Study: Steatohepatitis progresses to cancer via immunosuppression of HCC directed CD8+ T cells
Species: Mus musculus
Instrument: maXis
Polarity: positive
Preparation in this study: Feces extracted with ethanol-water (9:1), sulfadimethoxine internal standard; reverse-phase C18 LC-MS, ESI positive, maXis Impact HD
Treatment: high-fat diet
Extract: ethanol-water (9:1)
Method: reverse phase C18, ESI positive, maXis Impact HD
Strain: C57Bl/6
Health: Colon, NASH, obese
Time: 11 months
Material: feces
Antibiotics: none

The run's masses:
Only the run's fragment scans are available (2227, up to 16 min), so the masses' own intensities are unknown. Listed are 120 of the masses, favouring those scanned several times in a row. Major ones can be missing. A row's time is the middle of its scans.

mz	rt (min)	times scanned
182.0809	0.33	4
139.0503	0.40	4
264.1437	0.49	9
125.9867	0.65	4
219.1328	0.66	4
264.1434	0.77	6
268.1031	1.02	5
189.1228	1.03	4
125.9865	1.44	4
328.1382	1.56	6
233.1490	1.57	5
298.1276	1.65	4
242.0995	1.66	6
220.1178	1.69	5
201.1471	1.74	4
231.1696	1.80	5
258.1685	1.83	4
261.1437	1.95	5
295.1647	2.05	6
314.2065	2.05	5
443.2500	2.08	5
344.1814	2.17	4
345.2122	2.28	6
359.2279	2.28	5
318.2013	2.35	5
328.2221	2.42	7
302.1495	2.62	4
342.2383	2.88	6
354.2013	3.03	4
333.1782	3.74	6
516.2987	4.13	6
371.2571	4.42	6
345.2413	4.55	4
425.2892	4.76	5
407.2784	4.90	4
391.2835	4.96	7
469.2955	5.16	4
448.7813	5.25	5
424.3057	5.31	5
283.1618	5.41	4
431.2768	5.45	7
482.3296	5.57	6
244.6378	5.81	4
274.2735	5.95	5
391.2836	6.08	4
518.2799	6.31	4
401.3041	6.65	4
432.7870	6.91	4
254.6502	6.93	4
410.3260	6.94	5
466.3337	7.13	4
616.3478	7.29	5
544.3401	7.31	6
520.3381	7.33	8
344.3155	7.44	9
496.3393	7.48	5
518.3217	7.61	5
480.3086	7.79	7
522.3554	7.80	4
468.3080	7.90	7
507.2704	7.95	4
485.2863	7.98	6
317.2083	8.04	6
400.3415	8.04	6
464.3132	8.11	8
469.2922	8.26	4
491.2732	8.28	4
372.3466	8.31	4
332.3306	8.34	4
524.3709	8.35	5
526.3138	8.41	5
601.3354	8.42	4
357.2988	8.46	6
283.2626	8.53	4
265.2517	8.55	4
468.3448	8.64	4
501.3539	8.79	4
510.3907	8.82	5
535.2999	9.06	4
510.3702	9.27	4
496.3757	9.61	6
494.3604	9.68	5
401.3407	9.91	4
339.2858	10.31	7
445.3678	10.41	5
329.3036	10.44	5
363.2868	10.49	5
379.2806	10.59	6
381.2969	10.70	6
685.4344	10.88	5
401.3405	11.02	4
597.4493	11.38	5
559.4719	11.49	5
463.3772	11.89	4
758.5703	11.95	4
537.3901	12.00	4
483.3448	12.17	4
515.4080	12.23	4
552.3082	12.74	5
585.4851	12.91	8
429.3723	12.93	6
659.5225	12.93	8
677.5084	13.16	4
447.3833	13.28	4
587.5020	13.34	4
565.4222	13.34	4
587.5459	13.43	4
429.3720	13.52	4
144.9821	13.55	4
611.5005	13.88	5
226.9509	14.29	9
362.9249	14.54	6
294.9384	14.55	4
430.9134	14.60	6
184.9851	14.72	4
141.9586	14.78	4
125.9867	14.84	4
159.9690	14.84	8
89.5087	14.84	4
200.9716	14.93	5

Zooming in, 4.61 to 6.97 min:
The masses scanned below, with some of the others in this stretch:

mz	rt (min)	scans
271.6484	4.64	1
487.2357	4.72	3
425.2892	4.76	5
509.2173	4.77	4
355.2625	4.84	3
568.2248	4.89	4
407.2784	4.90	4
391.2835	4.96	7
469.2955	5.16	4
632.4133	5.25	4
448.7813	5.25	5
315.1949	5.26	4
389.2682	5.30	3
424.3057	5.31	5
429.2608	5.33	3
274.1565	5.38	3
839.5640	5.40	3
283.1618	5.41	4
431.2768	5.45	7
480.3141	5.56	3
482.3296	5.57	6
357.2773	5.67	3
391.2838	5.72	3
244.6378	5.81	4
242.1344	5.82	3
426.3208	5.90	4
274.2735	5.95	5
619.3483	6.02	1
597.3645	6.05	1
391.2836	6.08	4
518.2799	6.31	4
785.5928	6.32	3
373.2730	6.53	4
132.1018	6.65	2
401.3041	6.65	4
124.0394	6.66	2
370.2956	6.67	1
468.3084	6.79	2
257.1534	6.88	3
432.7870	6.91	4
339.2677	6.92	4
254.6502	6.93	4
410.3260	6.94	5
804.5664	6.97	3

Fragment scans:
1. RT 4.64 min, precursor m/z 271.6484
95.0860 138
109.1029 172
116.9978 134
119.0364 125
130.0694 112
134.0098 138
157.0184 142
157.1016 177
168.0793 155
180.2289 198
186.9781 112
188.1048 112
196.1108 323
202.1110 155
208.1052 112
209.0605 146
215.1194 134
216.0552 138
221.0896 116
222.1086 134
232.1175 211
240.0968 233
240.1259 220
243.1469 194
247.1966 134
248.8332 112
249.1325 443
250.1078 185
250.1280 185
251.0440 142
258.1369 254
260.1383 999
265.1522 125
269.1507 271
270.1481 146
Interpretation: No annotation.

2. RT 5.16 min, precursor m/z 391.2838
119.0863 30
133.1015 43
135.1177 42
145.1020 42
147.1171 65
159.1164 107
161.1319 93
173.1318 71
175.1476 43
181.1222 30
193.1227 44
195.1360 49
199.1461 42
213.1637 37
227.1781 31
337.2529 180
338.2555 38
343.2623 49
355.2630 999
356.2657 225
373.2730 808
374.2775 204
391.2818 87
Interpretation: Ion formula C24H39O4+; adduct and structure open.
Peaks:
133.1015 C10H13+
135.1177 C10H15+
145.1020 C11H13+
147.1171 C11H15+
159.1164 C12H15+
161.1319 C12H17+
173.1318 C13H17+
175.1476 C13H19+
193.1227 C12H17O2+ (C12H22O2 lost)
337.2529 C24H33O+ (3 H2O lost)
343.2623 C23H35O2+ (CH4O2 lost)
355.2630 C24H35O2+ (2 H2O lost)
373.2730 C24H37O3+ (H2O lost)
391.2818 C24H39O4+ precursor

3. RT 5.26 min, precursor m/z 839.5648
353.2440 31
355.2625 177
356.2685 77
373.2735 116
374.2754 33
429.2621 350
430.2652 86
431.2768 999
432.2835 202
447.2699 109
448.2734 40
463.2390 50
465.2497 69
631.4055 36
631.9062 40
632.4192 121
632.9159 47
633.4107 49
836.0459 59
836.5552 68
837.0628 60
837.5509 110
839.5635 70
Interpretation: Ion formula C48H80NaO10+; adduct and structure open. Class: Steroids and steroid derivatives.
Peaks:
355.2625 C24H35O2+
373.2735 C24H37O3+
429.2621 C24H38NaO5+
431.2768 C24H40NaO5+
432.2835 C24H41NaO5+•
465.2497 C25H37O8+
633.4107 C38H58NaO6+
839.5635 C48H80NaO10+ precursor

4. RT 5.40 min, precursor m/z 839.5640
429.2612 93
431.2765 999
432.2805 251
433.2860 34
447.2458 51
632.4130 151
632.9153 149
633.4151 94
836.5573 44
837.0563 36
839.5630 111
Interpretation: Ion formula C48H80NaO10+; adduct and structure open. Class: Steroids and steroid derivatives.
Peaks:
429.2612 C24H38NaO5+
431.2765 C24H40NaO5+
839.5630 C48H80NaO10+ precursor

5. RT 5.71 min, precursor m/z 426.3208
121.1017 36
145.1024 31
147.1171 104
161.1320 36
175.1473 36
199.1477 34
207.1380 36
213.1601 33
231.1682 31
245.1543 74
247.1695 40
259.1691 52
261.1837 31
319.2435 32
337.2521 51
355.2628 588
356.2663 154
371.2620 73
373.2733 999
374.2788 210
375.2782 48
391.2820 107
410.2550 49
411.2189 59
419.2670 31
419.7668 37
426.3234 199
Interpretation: [M+NH4]+ of C24H40O5: cholic acid, CC(CCC(=O)O)C1CCC2C3C(O)CC4CC(O)CCC4(C)C3CC(O)C12C, or an isomer much like it. Class: Steroids and steroid derivatives.
Peaks:
147.1171 C11H15+
337.2521 C24H33O+
355.2628 C24H35O2+
373.2733 C24H37O3+ (2 H2O + NH3 lost)
426.3234 C24H44NO5+ precursor
Ranked candidates for C24H40O5 [M+NH4]+:
cholic acid, CC(CCC(=O)O)C1CCC2C3C(O)CC4CC(O)CCC4(C)C3CC(O)C12C: 36%
Muricholic acid, CC(CCC(=O)O)C1CCC2C3C(O)C(O)C4CC(O)CCC4(C)C3CCC12C: 16%
1,3,12-Trihydroxycholan-24-oic acid, CC(CCC(=O)O)C1CCC2C3CCC4CC(O)CC(O)C4(C)C3CC(O)C12C: 5%
avicholic acid, CC(CCC(=O)O)C1C(O)CC2C3C(O)CC4CC(O)CCC4(C)C3CCC21C: 4%
6a,12a-Dihydroxylithocholic acid, CC(CCC(=O)O)C1CCC2C3CC(O)C4CC(O)CCC4(C)C3CC(O)C12C: 4%
not listed: 35%

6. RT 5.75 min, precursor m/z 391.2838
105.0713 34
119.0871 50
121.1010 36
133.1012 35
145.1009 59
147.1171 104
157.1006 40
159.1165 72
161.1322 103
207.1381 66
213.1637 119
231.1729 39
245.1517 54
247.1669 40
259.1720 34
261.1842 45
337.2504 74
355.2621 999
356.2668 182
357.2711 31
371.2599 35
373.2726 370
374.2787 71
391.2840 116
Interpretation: Ion formula C24H39O4+; adduct and structure open.
Peaks:
145.1009 C11H13+
147.1171 C11H15+
157.1006 C12H13+
159.1165 C12H15+
161.1322 C12H17+
207.1381 C13H19O2+ (C11H20O2 lost)
213.1637 C16H21+ (C8H18O4 lost)
261.1842 C17H25O2+ (C7H14O2 lost)
355.2621 C24H35O2+ (2 H2O lost)
373.2726 C24H37O3+ (H2O lost)
391.2840 C24H39O4+ precursor

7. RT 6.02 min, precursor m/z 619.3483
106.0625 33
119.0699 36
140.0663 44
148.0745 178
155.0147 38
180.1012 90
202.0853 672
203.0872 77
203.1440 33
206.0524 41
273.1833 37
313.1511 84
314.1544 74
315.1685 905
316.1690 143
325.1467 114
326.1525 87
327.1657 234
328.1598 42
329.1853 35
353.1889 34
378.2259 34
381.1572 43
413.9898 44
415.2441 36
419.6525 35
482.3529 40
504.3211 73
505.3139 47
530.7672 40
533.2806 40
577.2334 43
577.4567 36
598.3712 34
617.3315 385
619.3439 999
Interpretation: Tentatively Stercobilinogen, CCC1C(=O)NC(Cc2[nH]c(Cc3[nH]c(CC4NC(=O)C(C)C4CC)c(C)c3CCC(=O)O)c(CCC(=O)O)c2C)C1C (C33H48N4O6, [M+Na]+). Class: Tetrapyrroles and derivatives.
Peaks:
148.0745 C7H8N4+•
180.1012 C10H14NO2+
273.1833 C16H26NaO2+
313.1511 C13H21N4O5+
314.1544 C22H20NO+
315.1685 C16H24N2NaO3+
325.1467 C23H19NO+•
327.1657 C14H23N4O5+
505.3139 C28H42N4NaO3+ (C5H6O3 lost)
619.3439 C33H48N4NaO6+ precursor
Ranked candidates for C33H48N4O6 [M+Na]+:
Stercobilinogen, CCC1C(=O)NC(Cc2[nH]c(Cc3[nH]c(CC4NC(=O)C(C)C4CC)c(C)c3CCC(=O)O)c(CCC(=O)O)c2C)C1C: 65%
not listed: 35%

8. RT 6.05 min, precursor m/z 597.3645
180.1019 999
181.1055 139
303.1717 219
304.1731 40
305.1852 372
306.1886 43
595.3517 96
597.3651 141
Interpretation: Appears at about the same time as scan 7, and together they fit one molecule, C33H48N4O6, as [M+Na]+ there and [M+H]+ here. [M+H]+ of C33H48N4O6, probably Stercobilinogen, CCC1C(=O)NC(Cc2[nH]c(Cc3[nH]c(CC4NC(=O)C(C)C4CC)c(C)c3CCC(=O)O)c(CCC(=O)O)c2C)C1C.
Peaks:
180.1019 C10H14NO2+
305.1852 C17H25N2O3+
597.3651 C33H49N4O6+ precursor
Ranked candidates for C33H48N4O6 [M+H]+:
Stercobilinogen, CCC1C(=O)NC(Cc2[nH]c(Cc3[nH]c(CC4NC(=O)C(C)C4CC)c(C)c3CCC(=O)O)c(CCC(=O)O)c2C)C1C: 72%
not listed: 28%

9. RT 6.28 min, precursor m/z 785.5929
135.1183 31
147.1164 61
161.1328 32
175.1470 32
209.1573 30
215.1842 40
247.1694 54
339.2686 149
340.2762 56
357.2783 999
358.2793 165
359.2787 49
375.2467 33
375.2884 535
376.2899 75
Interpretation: Ion formula C48H81O8+; adduct and structure open. Class: Steroids and steroid derivatives.
Peaks:
147.1164 C11H15+
247.1694 C16H23O2+
339.2686 C24H35O+
357.2783 C24H37O2+
359.2787 C20H39O5+
375.2884 C24H39O3+

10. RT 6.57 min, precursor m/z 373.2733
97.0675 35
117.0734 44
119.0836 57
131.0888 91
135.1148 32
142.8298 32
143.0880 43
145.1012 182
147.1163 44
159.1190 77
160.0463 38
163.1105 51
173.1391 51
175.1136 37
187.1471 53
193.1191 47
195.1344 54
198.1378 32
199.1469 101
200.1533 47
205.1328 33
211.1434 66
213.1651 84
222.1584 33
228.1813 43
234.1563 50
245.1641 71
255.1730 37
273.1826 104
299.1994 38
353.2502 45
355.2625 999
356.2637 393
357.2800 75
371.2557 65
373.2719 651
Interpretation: Ion formula C24H37O3+; adduct and structure open.
Peaks:
145.1012 C11H13+
147.1163 C11H15+
355.2625 C24H35O2+ (H2O lost)
373.2719 C24H37O3+ precursor

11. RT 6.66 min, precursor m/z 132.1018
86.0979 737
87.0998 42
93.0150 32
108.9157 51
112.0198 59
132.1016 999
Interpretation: Ion formula C6H14NO2+; adduct and structure open.

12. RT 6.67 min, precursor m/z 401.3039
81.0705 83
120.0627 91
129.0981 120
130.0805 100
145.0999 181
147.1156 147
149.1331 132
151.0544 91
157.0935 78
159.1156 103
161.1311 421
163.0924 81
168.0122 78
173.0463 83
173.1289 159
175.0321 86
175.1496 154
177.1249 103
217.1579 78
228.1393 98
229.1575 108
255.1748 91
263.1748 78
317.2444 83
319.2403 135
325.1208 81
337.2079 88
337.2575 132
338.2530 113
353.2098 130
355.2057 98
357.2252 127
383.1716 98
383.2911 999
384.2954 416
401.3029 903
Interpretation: Ion formula C26H41O3+; adduct and structure open.

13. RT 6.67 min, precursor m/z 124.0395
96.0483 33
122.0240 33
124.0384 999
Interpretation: Tentative composition C6H6NO2+. This scan alone may not settle the call.

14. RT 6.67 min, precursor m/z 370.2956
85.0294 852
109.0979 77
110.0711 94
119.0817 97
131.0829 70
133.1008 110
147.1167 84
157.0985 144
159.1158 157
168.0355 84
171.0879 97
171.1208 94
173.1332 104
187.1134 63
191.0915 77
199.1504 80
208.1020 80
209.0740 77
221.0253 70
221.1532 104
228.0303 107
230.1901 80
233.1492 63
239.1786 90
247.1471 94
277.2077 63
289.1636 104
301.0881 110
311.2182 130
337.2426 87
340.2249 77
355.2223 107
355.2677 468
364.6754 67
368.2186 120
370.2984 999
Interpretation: By mass alone: 147.1167 C11H15+, 133.1008 C10H13+, 119.0817 C4H11N2O2+, 110.0711 C5H8N3+.

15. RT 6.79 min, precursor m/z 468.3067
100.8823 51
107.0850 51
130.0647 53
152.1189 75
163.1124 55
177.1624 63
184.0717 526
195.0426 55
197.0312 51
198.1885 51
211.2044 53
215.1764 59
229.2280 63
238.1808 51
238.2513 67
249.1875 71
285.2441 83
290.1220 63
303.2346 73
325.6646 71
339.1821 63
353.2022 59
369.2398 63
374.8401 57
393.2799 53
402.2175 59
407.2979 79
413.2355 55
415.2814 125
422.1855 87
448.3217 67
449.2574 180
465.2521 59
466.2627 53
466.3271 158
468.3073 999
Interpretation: Tentative composition C22H47NO7P+.

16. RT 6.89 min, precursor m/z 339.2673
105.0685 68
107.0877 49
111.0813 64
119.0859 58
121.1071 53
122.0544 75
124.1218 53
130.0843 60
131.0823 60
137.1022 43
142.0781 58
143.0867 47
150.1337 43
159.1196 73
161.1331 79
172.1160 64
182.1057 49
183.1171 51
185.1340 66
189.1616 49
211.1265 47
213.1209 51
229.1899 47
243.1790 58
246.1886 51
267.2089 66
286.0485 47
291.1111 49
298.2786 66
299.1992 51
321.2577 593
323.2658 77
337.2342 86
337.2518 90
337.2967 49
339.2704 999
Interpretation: Neutral losses: H2O to 321.2577. By mass alone: 119.0859 C9H11+.

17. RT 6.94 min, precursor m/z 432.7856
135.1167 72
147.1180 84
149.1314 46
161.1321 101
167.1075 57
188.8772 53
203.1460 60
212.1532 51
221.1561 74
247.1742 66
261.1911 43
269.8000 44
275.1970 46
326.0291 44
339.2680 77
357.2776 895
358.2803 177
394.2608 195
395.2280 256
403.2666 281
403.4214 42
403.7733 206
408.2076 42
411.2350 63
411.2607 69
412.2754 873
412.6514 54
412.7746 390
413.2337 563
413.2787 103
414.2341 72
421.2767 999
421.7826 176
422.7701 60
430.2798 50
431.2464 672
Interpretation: By mass alone: 161.1321 C12H17+, 135.1167 C10H15+.

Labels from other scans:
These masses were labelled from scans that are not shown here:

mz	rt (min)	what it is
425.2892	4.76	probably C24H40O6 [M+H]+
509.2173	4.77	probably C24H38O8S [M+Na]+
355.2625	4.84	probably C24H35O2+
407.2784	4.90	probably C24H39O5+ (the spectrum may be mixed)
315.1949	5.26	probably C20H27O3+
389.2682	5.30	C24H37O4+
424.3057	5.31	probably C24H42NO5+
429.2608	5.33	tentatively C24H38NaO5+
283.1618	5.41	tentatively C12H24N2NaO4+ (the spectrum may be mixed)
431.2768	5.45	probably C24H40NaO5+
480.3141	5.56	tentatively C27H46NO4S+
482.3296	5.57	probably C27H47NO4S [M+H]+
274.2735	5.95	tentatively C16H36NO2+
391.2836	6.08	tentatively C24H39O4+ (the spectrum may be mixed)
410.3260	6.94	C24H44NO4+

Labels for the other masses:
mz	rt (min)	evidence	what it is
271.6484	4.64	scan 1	not assigned
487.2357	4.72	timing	probably [M+H]+ of the molecule that gives 509.2173 (C24H38O8S)
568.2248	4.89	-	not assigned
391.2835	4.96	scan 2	C24H39O4+
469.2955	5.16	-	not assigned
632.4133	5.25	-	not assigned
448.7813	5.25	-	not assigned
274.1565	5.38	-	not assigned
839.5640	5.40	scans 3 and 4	C48H80NaO10+
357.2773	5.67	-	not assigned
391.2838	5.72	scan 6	C24H39O4+
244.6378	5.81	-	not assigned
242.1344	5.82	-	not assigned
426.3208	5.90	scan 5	cholic acid or an isomer, C24H40O5 [M+NH4]+
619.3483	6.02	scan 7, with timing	probably [M+Na]+ of the molecule that gives 597.3645 (likely Stercobilinogen)
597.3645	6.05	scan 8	likely Stercobilinogen, C33H48N4O6 [M+H]+
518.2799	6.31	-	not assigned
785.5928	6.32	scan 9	C48H81O8+
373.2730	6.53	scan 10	C24H37O3+
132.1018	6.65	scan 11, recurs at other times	probably C6H14NO2+ (perhaps background, or a peak's tail)
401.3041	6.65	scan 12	probably C26H41O3+
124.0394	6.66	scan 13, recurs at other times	tentatively C6H6NO2+ (perhaps background, or a peak's tail)
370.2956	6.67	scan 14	not assigned
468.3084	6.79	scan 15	tentatively C22H47NO7P+
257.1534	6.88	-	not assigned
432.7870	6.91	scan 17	not assigned
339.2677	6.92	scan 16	not assigned
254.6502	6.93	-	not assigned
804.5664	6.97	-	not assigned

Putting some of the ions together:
- At 4.77 min, 2 masses probably come from one molecule, C24H38O8S: 509.2173 [M+Na]+ and 487.2357 [M+H]+.
- At 6.05 min, 2 masses probably come from one molecule, likely Stercobilinogen (C33H48N4O6): 597.3645 [M+H]+ and 619.3483 [M+Na]+.